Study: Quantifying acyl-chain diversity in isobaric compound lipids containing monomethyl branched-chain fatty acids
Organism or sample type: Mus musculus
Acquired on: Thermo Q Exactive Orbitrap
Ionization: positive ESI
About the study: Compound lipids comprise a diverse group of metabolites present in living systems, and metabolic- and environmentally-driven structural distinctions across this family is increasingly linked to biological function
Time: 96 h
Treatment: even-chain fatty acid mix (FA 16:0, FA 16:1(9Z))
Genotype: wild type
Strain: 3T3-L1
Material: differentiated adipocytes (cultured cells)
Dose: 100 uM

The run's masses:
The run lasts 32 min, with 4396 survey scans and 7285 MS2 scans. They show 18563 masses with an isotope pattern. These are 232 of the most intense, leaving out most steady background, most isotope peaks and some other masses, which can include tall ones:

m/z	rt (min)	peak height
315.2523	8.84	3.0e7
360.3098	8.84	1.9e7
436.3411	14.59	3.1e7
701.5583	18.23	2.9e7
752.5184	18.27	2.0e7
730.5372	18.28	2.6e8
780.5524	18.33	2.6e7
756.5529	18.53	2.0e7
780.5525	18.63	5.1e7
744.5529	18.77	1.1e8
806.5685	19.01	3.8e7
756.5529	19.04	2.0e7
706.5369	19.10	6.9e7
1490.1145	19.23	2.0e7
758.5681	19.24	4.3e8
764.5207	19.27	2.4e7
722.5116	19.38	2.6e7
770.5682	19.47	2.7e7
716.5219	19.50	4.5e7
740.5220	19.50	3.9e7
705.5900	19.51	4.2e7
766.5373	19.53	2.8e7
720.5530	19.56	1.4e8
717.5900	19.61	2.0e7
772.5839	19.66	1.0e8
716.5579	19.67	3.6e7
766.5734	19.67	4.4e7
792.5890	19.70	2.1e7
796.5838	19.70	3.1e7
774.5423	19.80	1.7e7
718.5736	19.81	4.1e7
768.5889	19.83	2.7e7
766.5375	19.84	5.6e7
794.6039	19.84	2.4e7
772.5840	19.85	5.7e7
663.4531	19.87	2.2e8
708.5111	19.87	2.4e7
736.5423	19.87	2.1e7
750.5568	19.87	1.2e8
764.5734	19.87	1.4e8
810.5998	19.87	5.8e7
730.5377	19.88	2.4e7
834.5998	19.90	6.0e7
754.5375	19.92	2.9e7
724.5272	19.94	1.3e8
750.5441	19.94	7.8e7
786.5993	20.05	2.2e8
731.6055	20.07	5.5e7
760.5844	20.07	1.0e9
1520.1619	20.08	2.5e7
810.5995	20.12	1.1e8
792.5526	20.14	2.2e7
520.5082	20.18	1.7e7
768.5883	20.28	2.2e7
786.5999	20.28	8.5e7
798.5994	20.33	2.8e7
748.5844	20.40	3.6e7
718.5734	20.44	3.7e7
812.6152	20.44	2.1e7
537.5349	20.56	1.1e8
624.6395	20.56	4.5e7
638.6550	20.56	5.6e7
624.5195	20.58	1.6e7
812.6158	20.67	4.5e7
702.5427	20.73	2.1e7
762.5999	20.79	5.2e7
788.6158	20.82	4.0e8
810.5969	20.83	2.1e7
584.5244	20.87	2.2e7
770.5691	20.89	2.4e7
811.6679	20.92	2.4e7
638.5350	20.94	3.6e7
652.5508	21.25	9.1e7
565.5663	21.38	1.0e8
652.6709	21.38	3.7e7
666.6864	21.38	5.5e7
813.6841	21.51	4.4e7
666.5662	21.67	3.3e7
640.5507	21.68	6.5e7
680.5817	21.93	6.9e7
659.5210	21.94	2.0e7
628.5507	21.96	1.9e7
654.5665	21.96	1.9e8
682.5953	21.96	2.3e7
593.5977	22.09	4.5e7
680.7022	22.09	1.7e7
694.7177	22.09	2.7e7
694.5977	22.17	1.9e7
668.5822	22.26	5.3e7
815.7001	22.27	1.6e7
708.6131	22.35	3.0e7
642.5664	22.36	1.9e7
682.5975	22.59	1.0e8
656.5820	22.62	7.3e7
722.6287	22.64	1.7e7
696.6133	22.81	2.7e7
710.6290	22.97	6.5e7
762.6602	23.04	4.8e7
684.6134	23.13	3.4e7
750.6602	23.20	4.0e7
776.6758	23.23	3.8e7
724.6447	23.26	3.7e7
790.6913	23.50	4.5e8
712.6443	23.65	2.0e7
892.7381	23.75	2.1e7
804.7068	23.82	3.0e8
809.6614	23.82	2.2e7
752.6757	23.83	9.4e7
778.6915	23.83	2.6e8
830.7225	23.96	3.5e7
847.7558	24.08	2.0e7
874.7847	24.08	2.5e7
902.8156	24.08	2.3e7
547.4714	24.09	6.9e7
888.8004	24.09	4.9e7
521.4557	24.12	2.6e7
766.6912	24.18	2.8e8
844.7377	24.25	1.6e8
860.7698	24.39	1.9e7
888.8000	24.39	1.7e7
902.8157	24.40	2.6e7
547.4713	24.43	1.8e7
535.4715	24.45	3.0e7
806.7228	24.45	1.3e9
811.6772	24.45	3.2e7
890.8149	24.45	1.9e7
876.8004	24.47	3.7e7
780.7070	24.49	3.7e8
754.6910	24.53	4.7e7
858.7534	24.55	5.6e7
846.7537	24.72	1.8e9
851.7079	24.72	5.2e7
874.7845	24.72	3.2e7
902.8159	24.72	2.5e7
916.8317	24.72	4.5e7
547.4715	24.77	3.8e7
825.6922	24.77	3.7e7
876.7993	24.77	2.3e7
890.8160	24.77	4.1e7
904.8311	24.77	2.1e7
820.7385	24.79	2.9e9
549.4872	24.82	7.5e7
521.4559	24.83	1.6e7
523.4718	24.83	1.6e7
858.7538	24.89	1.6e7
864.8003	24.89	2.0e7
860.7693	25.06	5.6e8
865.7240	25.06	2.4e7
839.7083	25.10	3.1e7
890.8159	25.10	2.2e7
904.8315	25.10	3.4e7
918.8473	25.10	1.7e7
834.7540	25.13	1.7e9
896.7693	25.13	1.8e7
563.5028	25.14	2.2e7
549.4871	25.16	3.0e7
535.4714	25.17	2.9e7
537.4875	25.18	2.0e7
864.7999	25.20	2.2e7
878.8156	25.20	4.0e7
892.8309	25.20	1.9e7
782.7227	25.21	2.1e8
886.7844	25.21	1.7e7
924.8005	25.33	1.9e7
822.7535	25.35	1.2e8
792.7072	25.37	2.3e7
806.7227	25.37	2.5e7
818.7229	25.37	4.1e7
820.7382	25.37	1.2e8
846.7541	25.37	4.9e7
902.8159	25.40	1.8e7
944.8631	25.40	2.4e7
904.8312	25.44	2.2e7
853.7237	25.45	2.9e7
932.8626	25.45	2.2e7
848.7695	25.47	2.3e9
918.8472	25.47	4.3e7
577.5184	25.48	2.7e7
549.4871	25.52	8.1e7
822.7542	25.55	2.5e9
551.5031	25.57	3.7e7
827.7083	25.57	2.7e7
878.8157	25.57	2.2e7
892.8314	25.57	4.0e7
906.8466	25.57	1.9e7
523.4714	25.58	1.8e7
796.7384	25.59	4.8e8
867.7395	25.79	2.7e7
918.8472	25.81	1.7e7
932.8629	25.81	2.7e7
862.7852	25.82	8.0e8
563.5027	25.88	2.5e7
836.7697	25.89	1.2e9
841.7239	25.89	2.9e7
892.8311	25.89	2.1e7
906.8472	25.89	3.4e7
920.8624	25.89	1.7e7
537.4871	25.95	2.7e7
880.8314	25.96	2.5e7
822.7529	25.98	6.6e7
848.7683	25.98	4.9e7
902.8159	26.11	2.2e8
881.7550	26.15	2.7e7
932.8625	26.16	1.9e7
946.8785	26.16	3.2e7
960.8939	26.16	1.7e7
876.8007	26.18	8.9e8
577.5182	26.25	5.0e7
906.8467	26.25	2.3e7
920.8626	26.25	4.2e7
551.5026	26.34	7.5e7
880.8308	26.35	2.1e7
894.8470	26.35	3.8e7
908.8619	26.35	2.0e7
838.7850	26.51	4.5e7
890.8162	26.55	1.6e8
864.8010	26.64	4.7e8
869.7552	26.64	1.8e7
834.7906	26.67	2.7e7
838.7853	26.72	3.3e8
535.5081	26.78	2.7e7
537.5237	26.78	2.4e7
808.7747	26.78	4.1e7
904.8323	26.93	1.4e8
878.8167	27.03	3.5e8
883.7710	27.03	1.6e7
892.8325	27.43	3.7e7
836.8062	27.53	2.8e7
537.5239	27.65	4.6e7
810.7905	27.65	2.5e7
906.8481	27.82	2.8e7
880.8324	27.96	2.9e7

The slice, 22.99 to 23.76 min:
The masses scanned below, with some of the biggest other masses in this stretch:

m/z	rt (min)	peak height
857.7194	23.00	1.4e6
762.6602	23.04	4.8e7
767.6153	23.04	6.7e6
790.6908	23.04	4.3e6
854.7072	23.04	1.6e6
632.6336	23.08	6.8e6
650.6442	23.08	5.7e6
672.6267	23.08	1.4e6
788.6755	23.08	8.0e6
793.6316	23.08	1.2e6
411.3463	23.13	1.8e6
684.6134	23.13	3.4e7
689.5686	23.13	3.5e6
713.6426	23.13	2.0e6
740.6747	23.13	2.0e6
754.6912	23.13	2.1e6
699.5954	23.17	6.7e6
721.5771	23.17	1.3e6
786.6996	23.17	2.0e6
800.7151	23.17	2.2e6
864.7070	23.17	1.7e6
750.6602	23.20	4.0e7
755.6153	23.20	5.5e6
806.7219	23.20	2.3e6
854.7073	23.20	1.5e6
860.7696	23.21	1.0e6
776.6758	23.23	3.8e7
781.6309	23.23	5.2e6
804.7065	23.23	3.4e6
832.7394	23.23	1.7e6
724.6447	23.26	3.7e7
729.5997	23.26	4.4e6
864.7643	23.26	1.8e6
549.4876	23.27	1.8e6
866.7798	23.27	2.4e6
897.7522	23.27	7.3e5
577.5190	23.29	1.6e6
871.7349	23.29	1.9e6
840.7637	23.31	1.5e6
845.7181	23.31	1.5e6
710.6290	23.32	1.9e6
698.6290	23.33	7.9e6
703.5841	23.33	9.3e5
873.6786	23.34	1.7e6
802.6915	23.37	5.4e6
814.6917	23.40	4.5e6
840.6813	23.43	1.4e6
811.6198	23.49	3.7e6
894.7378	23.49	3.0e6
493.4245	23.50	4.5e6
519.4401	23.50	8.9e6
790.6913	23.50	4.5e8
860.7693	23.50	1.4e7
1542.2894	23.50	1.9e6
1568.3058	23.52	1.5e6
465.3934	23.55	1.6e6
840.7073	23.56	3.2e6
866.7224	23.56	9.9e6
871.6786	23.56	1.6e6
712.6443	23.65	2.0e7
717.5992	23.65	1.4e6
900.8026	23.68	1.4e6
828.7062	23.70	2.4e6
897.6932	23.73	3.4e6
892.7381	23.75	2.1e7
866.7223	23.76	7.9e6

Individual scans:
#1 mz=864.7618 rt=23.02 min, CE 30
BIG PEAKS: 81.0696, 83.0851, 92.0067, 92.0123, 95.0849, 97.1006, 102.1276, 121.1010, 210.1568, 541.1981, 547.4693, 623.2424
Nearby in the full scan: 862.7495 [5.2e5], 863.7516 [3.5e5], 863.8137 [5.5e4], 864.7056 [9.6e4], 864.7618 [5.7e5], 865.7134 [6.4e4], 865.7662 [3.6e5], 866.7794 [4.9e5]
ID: Tentative composition C53H102NO7+. A better scan would help confirm this. Estimated probability 0.89.
Peaks: m/z 81.0696 C6H9+; m/z 83.0851 C6H11+; m/z 95.0849 C7H11+; m/z 97.1006 C7H13+; m/z 121.1010 C9H13+; m/z 547.4693 C35H63O4+

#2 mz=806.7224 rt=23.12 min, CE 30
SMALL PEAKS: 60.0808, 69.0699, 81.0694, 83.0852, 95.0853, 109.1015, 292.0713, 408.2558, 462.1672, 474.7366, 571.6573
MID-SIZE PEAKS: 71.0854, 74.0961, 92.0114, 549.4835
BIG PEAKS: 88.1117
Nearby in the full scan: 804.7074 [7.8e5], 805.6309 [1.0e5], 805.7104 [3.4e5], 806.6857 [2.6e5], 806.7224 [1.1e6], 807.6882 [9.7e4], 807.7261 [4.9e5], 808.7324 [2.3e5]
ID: Composition C50H96NO6+; not identified further. Estimated probability 0.90. Likely class: Glycerolipids.
Peaks: m/z 71.0854 C5H11+

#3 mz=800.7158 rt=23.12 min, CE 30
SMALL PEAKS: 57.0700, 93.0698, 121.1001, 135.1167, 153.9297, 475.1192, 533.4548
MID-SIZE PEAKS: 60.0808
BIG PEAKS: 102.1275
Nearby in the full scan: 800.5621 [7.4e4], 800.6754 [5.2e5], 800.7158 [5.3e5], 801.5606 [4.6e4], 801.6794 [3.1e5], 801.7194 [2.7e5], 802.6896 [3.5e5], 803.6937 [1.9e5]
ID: Low-mass fragments fit 102.1275 C6H16N+, 60.0808 C3H10N+. The spectrum may be mixed.

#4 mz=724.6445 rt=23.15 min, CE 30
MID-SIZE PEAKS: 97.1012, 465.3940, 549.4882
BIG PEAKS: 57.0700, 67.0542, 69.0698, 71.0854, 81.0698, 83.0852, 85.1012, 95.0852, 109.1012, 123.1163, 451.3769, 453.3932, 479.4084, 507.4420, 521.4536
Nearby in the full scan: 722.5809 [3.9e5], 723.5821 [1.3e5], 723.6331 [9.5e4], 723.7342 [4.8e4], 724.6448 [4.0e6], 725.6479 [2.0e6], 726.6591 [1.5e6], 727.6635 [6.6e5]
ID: Level 3: TG 41:1 | C44H82O6 | [M+NH4]+.
Peaks: m/z 57.0700 C4H9+; m/z 67.0542 C5H7+; m/z 69.0698 C5H9+; m/z 71.0854 C5H11+; m/z 81.0698 C6H9+; m/z 83.0852 C6H11+; m/z 85.1012 C6H13+; m/z 95.0852 C7H11+; m/z 97.1012 C7H13+; m/z 109.1012 C8H13+; m/z 123.1163 C9H15+; m/z 451.3769 C28H51O4+; m/z 453.3932 C28H53O4+; m/z 465.3940 C29H53O4+; m/z 479.4084 C30H55O4+; m/z 521.4536 C33H61O4+; m/z 549.4882 C35H65O4+

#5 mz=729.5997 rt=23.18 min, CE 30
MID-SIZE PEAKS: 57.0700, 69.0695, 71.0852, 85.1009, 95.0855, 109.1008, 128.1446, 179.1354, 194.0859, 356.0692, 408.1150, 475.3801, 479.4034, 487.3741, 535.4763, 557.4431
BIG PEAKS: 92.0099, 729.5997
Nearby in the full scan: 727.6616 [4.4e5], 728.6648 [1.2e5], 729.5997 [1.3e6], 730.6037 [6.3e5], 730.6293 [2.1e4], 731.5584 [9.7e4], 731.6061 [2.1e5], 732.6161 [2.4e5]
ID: Appears at about the same time as scan 4, and together they fit one molecule, C44H82O6, as [M+NH4]+ there and [M+Na]+ here. So this ion is probably C44H82NaO6+.
Peaks: m/z 57.0700 C4H9+; m/z 69.0695 C5H9+; m/z 71.0852 C5H11+; m/z 85.1009 C6H13+; m/z 95.0855 C7H11+; m/z 109.1008 C8H13+; m/z 487.3741 C29H52NaO4+; m/z 729.5997 C44H82NaO6+ precursor

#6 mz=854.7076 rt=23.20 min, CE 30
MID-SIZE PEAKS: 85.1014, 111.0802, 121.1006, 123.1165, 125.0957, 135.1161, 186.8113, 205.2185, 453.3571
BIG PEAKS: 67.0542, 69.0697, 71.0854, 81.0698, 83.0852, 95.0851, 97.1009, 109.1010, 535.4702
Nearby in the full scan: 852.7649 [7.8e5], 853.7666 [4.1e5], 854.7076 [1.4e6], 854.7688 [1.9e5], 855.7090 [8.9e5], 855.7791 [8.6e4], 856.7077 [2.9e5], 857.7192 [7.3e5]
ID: Low-mass fragments fit 135.1161 C10H15+, 125.0957 C8H13O+, 123.1165 C9H15+, 121.1006 C9H13+, 111.0802 C7H11O+, 109.1010 C8H13+, 97.1009 C7H13+, 95.0851 C7H11+, 85.1014 C6H13+, 83.0852 C6H11+, 81.0698 C6H9+, 71.0854 C5H11+, 69.0697 C5H9+, 67.0542 C5H7+.

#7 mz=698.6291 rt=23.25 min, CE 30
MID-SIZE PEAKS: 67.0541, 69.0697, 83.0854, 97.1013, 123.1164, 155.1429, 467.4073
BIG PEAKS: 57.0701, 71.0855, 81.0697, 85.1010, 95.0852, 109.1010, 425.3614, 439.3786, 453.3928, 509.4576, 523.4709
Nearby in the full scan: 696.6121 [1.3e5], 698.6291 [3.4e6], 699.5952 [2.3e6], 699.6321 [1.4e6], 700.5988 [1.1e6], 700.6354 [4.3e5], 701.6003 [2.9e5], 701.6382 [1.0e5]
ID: Composition C42H84NO6+; not identified further. Estimated probability 1.00. Likely class: Glycerolipids.
Peaks: m/z 57.0701 C4H9+; m/z 67.0541 C5H7+; m/z 69.0697 C5H9+; m/z 71.0855 C5H11+; m/z 81.0697 C6H9+; m/z 83.0854 C6H11+; m/z 85.1010 C6H13+; m/z 95.0852 C7H11+; m/z 97.1013 C7H13+; m/z 109.1010 C8H13+; m/z 123.1164 C9H15+; m/z 155.1429 C10H19O+; m/z 425.3614 C26H49O4+; m/z 453.3928 C28H53O4+; m/z 467.4073 C29H55O4+; m/z 523.4709 C33H63O4+

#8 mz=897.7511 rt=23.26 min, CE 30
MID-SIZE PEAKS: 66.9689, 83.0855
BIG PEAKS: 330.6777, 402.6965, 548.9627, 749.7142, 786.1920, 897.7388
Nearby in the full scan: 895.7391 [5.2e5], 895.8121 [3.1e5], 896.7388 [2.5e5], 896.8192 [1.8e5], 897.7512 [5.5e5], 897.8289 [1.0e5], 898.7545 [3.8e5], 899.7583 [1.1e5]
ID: Tentative composition C55H102NaO7+. This ion alone may not settle the call. Some main peaks are unassigned, so the spectrum may be mixed.

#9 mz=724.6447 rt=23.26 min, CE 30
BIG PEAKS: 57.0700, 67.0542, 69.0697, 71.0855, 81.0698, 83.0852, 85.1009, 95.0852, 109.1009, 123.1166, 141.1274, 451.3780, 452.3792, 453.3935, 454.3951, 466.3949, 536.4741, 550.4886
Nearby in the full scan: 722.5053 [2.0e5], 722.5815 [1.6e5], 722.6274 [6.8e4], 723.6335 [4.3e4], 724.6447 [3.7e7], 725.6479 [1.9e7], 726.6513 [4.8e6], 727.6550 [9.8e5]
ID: triacylglycerol; TG 41:1; C44H82O6; [M+NH4]+. Only the total of carbons and double bonds is known.
Peaks: m/z 57.0700 C4H9+; m/z 67.0542 C5H7+; m/z 69.0697 C5H9+; m/z 71.0855 C5H11+; m/z 81.0698 C6H9+; m/z 83.0852 C6H11+; m/z 85.1009 C6H13+; m/z 95.0852 C7H11+; m/z 109.1009 C8H13+; m/z 123.1166 C9H15+; m/z 141.1274 C9H17O+; m/z 451.3780 C28H51O4+; m/z 453.3935 C28H53O4+

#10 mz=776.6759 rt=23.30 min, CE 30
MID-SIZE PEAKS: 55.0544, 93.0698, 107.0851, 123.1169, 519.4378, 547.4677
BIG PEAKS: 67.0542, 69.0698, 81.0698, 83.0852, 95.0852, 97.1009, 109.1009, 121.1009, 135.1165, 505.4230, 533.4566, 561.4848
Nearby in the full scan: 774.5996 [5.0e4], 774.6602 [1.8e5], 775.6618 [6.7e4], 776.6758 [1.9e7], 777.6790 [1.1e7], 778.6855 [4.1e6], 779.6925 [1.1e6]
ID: [M+NH4]+ of TG 45:3, C48H86O6 (rule-based lipid annotation). Sum composition; the individual chains are not resolved.
Peaks: m/z 55.0544 C4H7+; m/z 67.0542 C5H7+; m/z 69.0698 C5H9+; m/z 81.0698 C6H9+; m/z 83.0852 C6H11+; m/z 93.0698 C7H9+; m/z 95.0852 C7H11+; m/z 97.1009 C7H13+; m/z 107.0851 C8H11+; m/z 109.1009 C8H13+; m/z 121.1009 C9H13+; m/z 123.1169 C9H15+; m/z 135.1165 C10H15+; m/z 505.4230 C32H57O4+; m/z 519.4378 C33H59O4+; m/z 533.4566 C34H61O4+; m/z 561.4848 C36H65O4+

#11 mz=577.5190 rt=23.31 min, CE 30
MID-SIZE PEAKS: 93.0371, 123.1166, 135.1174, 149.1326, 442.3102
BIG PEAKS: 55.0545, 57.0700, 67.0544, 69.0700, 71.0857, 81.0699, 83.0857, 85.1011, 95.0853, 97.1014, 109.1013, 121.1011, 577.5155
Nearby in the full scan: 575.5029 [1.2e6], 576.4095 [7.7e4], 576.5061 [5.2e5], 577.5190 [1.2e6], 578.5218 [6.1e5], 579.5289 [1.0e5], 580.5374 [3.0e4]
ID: Composition C37H69O4+; not identified further. Estimated probability 1.00. Likely class: Glycerolipids.
Peaks: m/z 55.0545 C4H7+; m/z 57.0700 C4H9+; m/z 67.0544 C5H7+; m/z 69.0700 C5H9+; m/z 71.0857 C5H11+; m/z 81.0699 C6H9+; m/z 83.0857 C6H11+; m/z 85.1011 C6H13+; m/z 95.0853 C7H11+; m/z 97.1014 C7H13+; m/z 109.1013 C8H13+; m/z 121.1011 C9H13+; m/z 123.1166 C9H15+; m/z 135.1174 C10H15+; m/z 149.1326 C11H17+; m/z 577.5155 C37H69O4+ precursor

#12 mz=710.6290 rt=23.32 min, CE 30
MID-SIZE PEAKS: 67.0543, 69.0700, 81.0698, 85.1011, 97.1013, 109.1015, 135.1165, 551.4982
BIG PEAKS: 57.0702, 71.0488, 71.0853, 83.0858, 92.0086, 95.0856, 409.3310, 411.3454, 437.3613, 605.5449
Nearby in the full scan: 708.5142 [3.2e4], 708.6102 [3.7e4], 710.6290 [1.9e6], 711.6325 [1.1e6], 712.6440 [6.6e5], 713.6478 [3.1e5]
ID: Ion C43H84NO6+, likely [M+NH4]+ of C43H80O6; structure open. Estimated probability 0.98. Likely class: Glycerolipids.
Peaks: m/z 57.0702 C4H9+; m/z 67.0543 C5H7+; m/z 69.0700 C5H9+; m/z 71.0488 C4H7O+; m/z 71.0853 C5H11+; m/z 81.0698 C6H9+; m/z 83.0858 C6H11+; m/z 85.1011 C6H13+; m/z 95.0856 C7H11+; m/z 97.1013 C7H13+; m/z 109.1015 C8H13+; m/z 135.1165 C10H15+; m/z 409.3310 C25H45O4+; m/z 411.3454 C25H47O4+; m/z 437.3613 C27H49O4+

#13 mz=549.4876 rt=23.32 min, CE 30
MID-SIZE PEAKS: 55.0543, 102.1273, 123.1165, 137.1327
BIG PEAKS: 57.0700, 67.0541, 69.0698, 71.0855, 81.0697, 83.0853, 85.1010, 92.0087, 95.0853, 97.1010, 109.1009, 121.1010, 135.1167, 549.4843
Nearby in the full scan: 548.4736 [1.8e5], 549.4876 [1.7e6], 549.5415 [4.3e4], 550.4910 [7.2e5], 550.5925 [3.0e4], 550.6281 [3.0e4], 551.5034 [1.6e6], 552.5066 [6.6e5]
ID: Composition C35H65O4+; not identified further. Estimated probability 1.00.
Peaks: m/z 55.0543 C4H7+; m/z 57.0700 C4H9+; m/z 67.0541 C5H7+; m/z 69.0698 C5H9+; m/z 71.0855 C5H11+; m/z 81.0697 C6H9+; m/z 83.0853 C6H11+; m/z 85.1010 C6H13+; m/z 95.0853 C7H11+; m/z 97.1010 C7H13+; m/z 109.1009 C8H13+; m/z 121.1010 C9H13+; m/z 123.1165 C9H15+; m/z 135.1167 C10H15+; m/z 137.1327 C10H17+; m/z 549.4843 C35H65O4+ precursor

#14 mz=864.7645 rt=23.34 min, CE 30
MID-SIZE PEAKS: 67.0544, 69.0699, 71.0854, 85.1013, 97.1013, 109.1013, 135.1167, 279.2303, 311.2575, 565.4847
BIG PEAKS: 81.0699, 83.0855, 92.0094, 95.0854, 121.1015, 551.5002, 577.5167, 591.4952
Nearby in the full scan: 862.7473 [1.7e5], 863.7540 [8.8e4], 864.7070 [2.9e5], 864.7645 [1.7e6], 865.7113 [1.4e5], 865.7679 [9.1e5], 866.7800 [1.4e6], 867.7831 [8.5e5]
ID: Ion C53H102NO7+, likely [M+NH4]+ of C53H98O7; structure open. Estimated probability 0.83.
Peaks: m/z 67.0544 C5H7+; m/z 69.0699 C5H9+; m/z 71.0854 C5H11+; m/z 81.0699 C6H9+; m/z 83.0855 C6H11+; m/z 85.1013 C6H13+; m/z 95.0854 C7H11+; m/z 97.1013 C7H13+; m/z 109.1013 C8H13+; m/z 121.1015 C9H13+; m/z 135.1167 C10H15+; m/z 279.2303 C18H31O2+; m/z 311.2575 C19H35O3+; m/z 551.5002 C35H67O4+; m/z 577.5167 C37H69O4+; m/z 591.4952 C37H67O5+

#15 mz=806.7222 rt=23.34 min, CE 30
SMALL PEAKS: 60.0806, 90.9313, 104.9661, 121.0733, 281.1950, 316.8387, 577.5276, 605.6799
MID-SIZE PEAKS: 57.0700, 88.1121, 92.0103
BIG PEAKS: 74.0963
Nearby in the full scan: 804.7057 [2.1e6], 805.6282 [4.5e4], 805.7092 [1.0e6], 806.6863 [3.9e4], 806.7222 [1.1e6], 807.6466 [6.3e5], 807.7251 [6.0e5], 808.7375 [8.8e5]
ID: Tentative composition C50H96NO6+. Estimated probability 0.85.
Peaks: m/z 57.0700 C4H9+; m/z 281.1950 C13H29O6+

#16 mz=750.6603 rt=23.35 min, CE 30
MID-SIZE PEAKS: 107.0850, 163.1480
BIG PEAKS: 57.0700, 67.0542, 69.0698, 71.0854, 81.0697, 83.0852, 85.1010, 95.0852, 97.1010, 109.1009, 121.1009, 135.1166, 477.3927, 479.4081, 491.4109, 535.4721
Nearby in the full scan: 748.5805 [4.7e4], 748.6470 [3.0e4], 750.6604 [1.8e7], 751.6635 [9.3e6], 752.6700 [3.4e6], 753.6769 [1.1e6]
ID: Composition C46H88NO6+; not identified further. Estimated probability 0.99. Likely class: Glycerolipids.
Peaks: m/z 57.0700 C4H9+; m/z 67.0542 C5H7+; m/z 69.0698 C5H9+; m/z 71.0854 C5H11+; m/z 81.0697 C6H9+; m/z 83.0852 C6H11+; m/z 85.1010 C6H13+; m/z 95.0852 C7H11+; m/z 97.1010 C7H13+; m/z 107.0850 C8H11+; m/z 109.1009 C8H13+; m/z 121.1009 C9H13+; m/z 135.1166 C10H15+; m/z 163.1480 C12H19+; m/z 477.3927 C30H53O4+; m/z 479.4081 C30H55O4+; m/z 535.4721 C34H63O4+

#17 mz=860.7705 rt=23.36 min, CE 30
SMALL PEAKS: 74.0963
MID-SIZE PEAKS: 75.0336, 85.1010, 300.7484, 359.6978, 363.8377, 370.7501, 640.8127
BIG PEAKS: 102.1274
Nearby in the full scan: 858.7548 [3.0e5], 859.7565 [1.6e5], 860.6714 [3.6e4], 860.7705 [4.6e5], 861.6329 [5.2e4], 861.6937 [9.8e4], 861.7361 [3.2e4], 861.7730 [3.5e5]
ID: Tentative composition C54H102NO6+. A better scan would help confirm this. Estimated probability 0.79.
Peaks: m/z 85.1010 C6H13+

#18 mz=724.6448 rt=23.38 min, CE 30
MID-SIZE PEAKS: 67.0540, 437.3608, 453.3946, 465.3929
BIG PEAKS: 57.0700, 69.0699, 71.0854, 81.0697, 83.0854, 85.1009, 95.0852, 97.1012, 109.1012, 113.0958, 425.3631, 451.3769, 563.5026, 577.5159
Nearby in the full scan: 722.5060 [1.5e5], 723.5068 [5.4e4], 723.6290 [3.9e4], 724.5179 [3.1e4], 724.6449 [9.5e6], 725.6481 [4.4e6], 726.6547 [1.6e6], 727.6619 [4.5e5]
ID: triacylglycerol; TG 41:1; C44H82O6; [M+NH4]+.
Peaks: m/z 57.0700 C4H9+; m/z 67.0540 C5H7+; m/z 69.0699 C5H9+; m/z 71.0854 C5H11+; m/z 81.0697 C6H9+; m/z 83.0854 C6H11+; m/z 85.1009 C6H13+; m/z 95.0852 C7H11+; m/z 97.1012 C7H13+; m/z 109.1012 C8H13+; m/z 113.0958 C7H13O+; m/z 437.3608 C27H49O4+; m/z 451.3769 C28H51O4+; m/z 465.3929 C29H53O4+; m/z 563.5026 C36H67O4+; m/z 577.5159 C37H69O4+

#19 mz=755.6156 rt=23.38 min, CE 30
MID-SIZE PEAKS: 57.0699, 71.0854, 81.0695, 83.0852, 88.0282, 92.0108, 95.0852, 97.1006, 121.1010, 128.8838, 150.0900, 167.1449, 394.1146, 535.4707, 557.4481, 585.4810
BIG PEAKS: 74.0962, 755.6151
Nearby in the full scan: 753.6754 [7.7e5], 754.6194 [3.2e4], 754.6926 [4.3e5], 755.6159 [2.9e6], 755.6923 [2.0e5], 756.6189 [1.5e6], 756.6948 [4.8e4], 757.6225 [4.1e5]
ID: Composition C46H84NaO6+; not identified further. This ion alone may not settle the call. Estimated probability 0.93.
Peaks: m/z 57.0699 C4H9+; m/z 71.0854 C5H11+; m/z 81.0695 C6H9+; m/z 83.0852 C6H11+; m/z 95.0852 C7H11+; m/z 97.1006 C7H13+; m/z 121.1010 C9H13+; m/z 535.4707 C34H63O4+; m/z 755.6151 C46H84NaO6+ precursor

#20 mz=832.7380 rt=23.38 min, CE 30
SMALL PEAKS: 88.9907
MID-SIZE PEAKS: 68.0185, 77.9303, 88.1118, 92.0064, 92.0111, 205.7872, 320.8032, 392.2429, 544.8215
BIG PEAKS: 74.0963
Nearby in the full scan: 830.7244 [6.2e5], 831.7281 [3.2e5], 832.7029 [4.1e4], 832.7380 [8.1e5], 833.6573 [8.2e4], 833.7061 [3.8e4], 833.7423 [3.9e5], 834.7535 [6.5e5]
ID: Tentative composition C52H98NO6+. A better scan would help confirm this. Estimated probability 0.75.
Peaks: m/z 392.2429 C22H34NO5+

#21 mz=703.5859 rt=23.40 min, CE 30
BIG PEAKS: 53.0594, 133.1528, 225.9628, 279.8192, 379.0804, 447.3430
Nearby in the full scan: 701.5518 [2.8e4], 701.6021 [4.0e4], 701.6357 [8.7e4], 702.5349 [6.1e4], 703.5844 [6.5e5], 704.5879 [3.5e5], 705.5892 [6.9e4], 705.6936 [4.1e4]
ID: Tentative composition C42H80NaO6+. This ion alone may not settle the call.

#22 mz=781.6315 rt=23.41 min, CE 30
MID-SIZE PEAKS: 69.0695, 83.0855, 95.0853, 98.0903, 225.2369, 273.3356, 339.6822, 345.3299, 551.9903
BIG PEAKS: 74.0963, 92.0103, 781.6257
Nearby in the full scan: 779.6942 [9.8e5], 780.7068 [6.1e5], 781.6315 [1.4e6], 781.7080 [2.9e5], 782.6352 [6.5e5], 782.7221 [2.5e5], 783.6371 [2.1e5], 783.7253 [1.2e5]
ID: Appears at about the same time as scan 10, and the two masses fit one molecule, C48H86O6, as [M+NH4]+ there and [M+Na]+ here. The ion is then C48H86NaO6+.

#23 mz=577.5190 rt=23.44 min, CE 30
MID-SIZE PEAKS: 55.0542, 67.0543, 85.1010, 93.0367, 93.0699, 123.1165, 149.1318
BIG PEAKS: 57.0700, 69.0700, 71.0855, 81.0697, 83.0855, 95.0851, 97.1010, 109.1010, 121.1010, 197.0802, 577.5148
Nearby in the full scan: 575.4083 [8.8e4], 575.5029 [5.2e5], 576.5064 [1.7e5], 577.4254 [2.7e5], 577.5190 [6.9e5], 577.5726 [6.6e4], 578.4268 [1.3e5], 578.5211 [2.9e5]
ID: Composition C37H69O4+; not identified further. Estimated probability 1.00.
Peaks: m/z 55.0542 C4H7+; m/z 57.0700 C4H9+; m/z 67.0543 C5H7+; m/z 69.0700 C5H9+; m/z 71.0855 C5H11+; m/z 81.0697 C6H9+; m/z 83.0855 C6H11+; m/z 85.1010 C6H13+; m/z 93.0699 C7H9+; m/z 95.0851 C7H11+; m/z 97.1010 C7H13+; m/z 109.1010 C8H13+; m/z 121.1010 C9H13+; m/z 123.1165 C9H15+; m/z 149.1318 C11H17+; m/z 197.0802 C10H13O4+; m/z 577.5148 C37H69O4+ precursor

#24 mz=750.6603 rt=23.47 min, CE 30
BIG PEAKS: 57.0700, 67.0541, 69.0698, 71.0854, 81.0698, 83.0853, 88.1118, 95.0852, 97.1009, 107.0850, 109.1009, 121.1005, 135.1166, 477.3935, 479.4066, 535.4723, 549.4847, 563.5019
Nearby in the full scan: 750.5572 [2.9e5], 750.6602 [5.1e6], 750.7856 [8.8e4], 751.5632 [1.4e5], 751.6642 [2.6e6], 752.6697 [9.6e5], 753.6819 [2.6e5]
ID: Composition C46H88NO6+; not identified further. Estimated probability 0.95. Likely class: Glycerolipids.
Peaks: m/z 57.0700 C4H9+; m/z 67.0541 C5H7+; m/z 69.0698 C5H9+; m/z 71.0854 C5H11+; m/z 81.0698 C6H9+; m/z 83.0853 C6H11+; m/z 95.0852 C7H11+; m/z 97.1009 C7H13+; m/z 107.0850 C8H11+; m/z 109.1009 C8H13+; m/z 121.1005 C9H13+; m/z 135.1166 C10H15+; m/z 477.3935 C30H53O4+; m/z 479.4066 C30H55O4+; m/z 535.4723 C34H63O4+; m/z 549.4847 C35H65O4+; m/z 563.5019 C36H67O4+

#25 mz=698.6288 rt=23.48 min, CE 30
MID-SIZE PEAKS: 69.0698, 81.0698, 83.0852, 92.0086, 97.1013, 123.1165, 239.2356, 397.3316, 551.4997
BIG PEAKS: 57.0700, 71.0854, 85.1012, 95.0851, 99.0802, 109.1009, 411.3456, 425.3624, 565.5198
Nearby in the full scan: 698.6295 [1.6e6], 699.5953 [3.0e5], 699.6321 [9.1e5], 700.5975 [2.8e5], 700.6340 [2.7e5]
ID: Composition C42H84NO6+; not identified further. Estimated probability 0.99.
Peaks: m/z 57.0700 C4H9+; m/z 69.0698 C5H9+; m/z 71.0854 C5H11+; m/z 81.0698 C6H9+; m/z 83.0852 C6H11+; m/z 85.1012 C6H13+; m/z 95.0851 C7H11+; m/z 97.1013 C7H13+; m/z 99.0802 C6H11O+; m/z 109.1009 C8H13+; m/z 123.1165 C9H15+; m/z 239.2356 C16H31O+; m/z 411.3456 C25H47O4+; m/z 425.3624 C26H49O4+; m/z 565.5198 C39H67NO+•

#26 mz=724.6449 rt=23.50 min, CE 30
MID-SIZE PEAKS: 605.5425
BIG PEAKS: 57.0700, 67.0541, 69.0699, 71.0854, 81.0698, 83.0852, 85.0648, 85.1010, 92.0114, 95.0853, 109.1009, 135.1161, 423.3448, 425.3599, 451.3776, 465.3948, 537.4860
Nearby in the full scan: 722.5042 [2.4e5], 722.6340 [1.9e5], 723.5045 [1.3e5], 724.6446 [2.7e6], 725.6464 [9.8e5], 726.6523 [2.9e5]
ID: triacylglycerol; TG 41:1; C44H82O6; [M+NH4]+.
Peaks: m/z 57.0700 C4H9+; m/z 67.0541 C5H7+; m/z 69.0699 C5H9+; m/z 71.0854 C5H11+; m/z 81.0698 C6H9+; m/z 83.0852 C6H11+; m/z 85.0648 C5H9O+; m/z 85.1010 C6H13+; m/z 95.0853 C7H11+; m/z 109.1009 C8H13+; m/z 135.1161 C10H15+; m/z 423.3448 C26H47O4+; m/z 425.3599 C26H49O4+; m/z 451.3776 C28H51O4+; m/z 537.4860 C34H65O4+

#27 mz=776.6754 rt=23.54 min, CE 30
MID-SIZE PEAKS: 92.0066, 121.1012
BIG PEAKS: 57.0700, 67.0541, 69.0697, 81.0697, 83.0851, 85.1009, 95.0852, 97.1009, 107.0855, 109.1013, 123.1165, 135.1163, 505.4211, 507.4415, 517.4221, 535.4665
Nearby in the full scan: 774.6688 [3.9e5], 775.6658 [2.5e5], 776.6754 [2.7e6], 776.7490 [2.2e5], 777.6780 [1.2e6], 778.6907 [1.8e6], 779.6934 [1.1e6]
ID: Composition C48H90NO6+; not identified further. Estimated probability 0.99. Likely class: Glycerolipids.
Peaks: m/z 57.0700 C4H9+; m/z 67.0541 C5H7+; m/z 69.0697 C5H9+; m/z 81.0697 C6H9+; m/z 83.0851 C6H11+; m/z 85.1009 C6H13+; m/z 95.0852 C7H11+; m/z 97.1009 C7H13+; m/z 107.0855 C8H11+; m/z 109.1013 C8H13+; m/z 121.1012 C9H13+; m/z 123.1165 C9H15+; m/z 135.1163 C10H15+; m/z 517.4221 C33H57O4+

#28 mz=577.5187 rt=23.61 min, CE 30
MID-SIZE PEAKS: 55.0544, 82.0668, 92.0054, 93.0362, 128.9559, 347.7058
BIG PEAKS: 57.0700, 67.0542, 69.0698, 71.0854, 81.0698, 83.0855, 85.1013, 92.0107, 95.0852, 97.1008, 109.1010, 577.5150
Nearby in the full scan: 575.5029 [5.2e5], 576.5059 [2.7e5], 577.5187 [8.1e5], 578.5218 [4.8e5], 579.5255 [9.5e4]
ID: Composition C37H69O4+; not identified further. Estimated probability 1.00. Likely class: Glycerolipids.
Peaks: m/z 55.0544 C4H7+; m/z 57.0700 C4H9+; m/z 67.0542 C5H7+; m/z 69.0698 C5H9+; m/z 71.0854 C5H11+; m/z 81.0698 C6H9+; m/z 83.0855 C6H11+; m/z 85.1013 C6H13+; m/z 95.0852 C7H11+; m/z 97.1008 C7H13+; m/z 109.1010 C8H13+; m/z 577.5150 C37H69O4+ precursor

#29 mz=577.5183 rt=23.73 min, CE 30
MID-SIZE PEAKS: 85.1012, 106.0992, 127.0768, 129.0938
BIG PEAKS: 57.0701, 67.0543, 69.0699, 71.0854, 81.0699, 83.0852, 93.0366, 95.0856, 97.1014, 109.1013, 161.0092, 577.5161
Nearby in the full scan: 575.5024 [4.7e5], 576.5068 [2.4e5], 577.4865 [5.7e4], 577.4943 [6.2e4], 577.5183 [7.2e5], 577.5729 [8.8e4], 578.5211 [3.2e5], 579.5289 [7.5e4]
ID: Composition C37H69O4+; not identified further. Estimated probability 1.00. Likely class: Glycerolipids.
Peaks: m/z 57.0701 C4H9+; m/z 67.0543 C5H7+; m/z 69.0699 C5H9+; m/z 71.0854 C5H11+; m/z 81.0699 C6H9+; m/z 83.0852 C6H11+; m/z 85.1012 C6H13+; m/z 95.0856 C7H11+; m/z 97.1014 C7H13+; m/z 109.1013 C8H13+; m/z 577.5161 C37H69O4+ precursor

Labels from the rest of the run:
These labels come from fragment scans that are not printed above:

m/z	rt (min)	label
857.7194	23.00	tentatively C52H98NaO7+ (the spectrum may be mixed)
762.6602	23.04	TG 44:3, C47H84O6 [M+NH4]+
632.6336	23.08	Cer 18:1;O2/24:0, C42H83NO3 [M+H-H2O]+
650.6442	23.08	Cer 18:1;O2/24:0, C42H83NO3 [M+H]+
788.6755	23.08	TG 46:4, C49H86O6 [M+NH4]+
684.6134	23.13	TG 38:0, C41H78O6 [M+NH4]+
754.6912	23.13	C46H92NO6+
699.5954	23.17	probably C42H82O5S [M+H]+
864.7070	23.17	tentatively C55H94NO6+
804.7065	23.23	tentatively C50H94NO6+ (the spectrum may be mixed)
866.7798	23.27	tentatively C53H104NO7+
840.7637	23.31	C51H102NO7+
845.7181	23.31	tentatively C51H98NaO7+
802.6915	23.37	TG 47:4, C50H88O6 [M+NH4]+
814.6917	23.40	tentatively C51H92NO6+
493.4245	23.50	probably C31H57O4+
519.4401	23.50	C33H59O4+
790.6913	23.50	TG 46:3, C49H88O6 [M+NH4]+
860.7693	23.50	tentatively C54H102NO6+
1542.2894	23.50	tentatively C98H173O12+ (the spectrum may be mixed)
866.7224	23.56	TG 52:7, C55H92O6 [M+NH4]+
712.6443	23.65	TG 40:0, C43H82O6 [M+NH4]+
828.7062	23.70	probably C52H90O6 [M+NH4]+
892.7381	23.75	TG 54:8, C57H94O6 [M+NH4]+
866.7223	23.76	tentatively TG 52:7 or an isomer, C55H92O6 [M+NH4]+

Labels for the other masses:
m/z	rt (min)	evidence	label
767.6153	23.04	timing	probably [M+Na]+ of the molecule that gives 762.6602 (TG 44:3)
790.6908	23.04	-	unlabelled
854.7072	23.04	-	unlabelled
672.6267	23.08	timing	probably [M+Na]+ of the molecule that gives 650.6442 (Cer 18:1;O2/24:0)
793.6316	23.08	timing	probably [M+Na]+ of the molecule that gives 788.6755 (TG 46:4)
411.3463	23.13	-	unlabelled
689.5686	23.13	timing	probably [M+Na]+ of the molecule that gives 684.6134 (TG 38:0)
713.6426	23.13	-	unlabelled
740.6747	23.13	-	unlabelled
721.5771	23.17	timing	probably [M+Na]+ of the molecule that gives 699.5954 (C42H82O5S)
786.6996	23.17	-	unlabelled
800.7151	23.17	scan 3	unlabelled
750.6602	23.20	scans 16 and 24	C46H88NO6+
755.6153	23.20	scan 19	probably C46H84NaO6+
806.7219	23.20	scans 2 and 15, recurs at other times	C50H96NO6+ (perhaps background, or a peak's tail)
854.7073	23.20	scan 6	unlabelled
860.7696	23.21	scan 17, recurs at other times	tentatively C54H102NO6+ (perhaps background, or a peak's tail)
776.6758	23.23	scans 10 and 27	TG 45:3, C48H86O6 [M+NH4]+
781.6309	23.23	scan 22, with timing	probably [M+Na]+ of the molecule that gives 776.6758 (TG 45:3)
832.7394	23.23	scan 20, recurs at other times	tentatively C52H98NO6+ (perhaps background, or a peak's tail)
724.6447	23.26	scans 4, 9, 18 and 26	TG 41:1, C44H82O6 [M+NH4]+
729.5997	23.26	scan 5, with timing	probably [M+Na]+ of the molecule that gives 724.6447 (TG 41:1)
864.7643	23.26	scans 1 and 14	probably C53H98O7 [M+NH4]+
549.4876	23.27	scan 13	C35H65O4+
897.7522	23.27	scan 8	tentatively C55H102NaO7+ (the spectrum may be mixed)
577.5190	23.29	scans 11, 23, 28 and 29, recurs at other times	C37H69O4+ (perhaps background, or a peak's tail)
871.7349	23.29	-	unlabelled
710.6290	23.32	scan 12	probably C43H80O6 [M+NH4]+
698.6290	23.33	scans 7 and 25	C42H84NO6+
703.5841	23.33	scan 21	tentatively C42H80NaO6+
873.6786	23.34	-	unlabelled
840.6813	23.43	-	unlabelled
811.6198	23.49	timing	probably [M+K]+ of the molecule that gives 790.6913 (TG 46:3)
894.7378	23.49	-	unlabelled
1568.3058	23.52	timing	probably [2M+Na]+ of the molecule that gives 790.6913 (TG 46:3)
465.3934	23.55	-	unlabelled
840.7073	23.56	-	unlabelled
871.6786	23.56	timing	probably [M+Na]+ of the molecule that gives 866.7224 (TG 52:7)
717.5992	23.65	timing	probably [M+Na]+ of the molecule that gives 712.6443 (TG 40:0)
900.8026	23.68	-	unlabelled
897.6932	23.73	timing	probably [M+Na]+ of the molecule that gives 892.7381 (TG 54:8)

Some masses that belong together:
- At 23.04 min, 2 masses probably come from one molecule, TG 44:3 (C47H84O6): 762.6602 [M+NH4]+ and 767.6153 [M+Na]+.
- At 23.08 min, 2 masses probably come from one molecule, TG 46:4 (C49H86O6): 788.6755 [M+NH4]+ and 793.6316 [M+Na]+.
- At 23.08 min, 2 masses probably come from one molecule, Cer 18:1;O2/24:0 (C42H83NO3): 650.6442 [M+H]+ and 672.6267 [M+Na]+.
- At 23.13 min, 2 masses probably come from one molecule, TG 38:0 (C41H78O6): 684.6134 [M+NH4]+ and 689.5686 [M+Na]+.
- At 23.17 min, 2 masses probably come from one molecule, C42H82O5S: 699.5954 [M+H]+ and 721.5771 [M+Na]+.
- At 23.23 min, 2 masses probably come from one molecule, TG 45:3 (C48H86O6): 776.6758 [M+NH4]+ and 781.6309 [M+Na]+.
- At 23.26 min, 2 masses probably come from one molecule, TG 41:1 (C44H82O6): 724.6447 [M+NH4]+ and 729.5997 [M+Na]+.
- At 23.50 min, 3 masses probably come from one molecule, TG 46:3 (C49H88O6): 790.6913 [M+NH4]+, 811.6198 [M+K]+ and 1568.3058 [2M+Na]+.
- At 23.56 min, 2 masses probably come from one molecule, TG 52:7 (C55H92O6): 866.7224 [M+NH4]+ and 871.6786 [M+Na]+.
- At 23.65 min, 2 masses probably come from one molecule, TG 40:0 (C43H82O6): 712.6443 [M+NH4]+ and 717.5992 [M+Na]+.
- At 23.75 min, 2 masses probably come from one molecule, TG 54:8 (C57H94O6): 892.7381 [M+NH4]+ and 897.6932 [M+Na]+.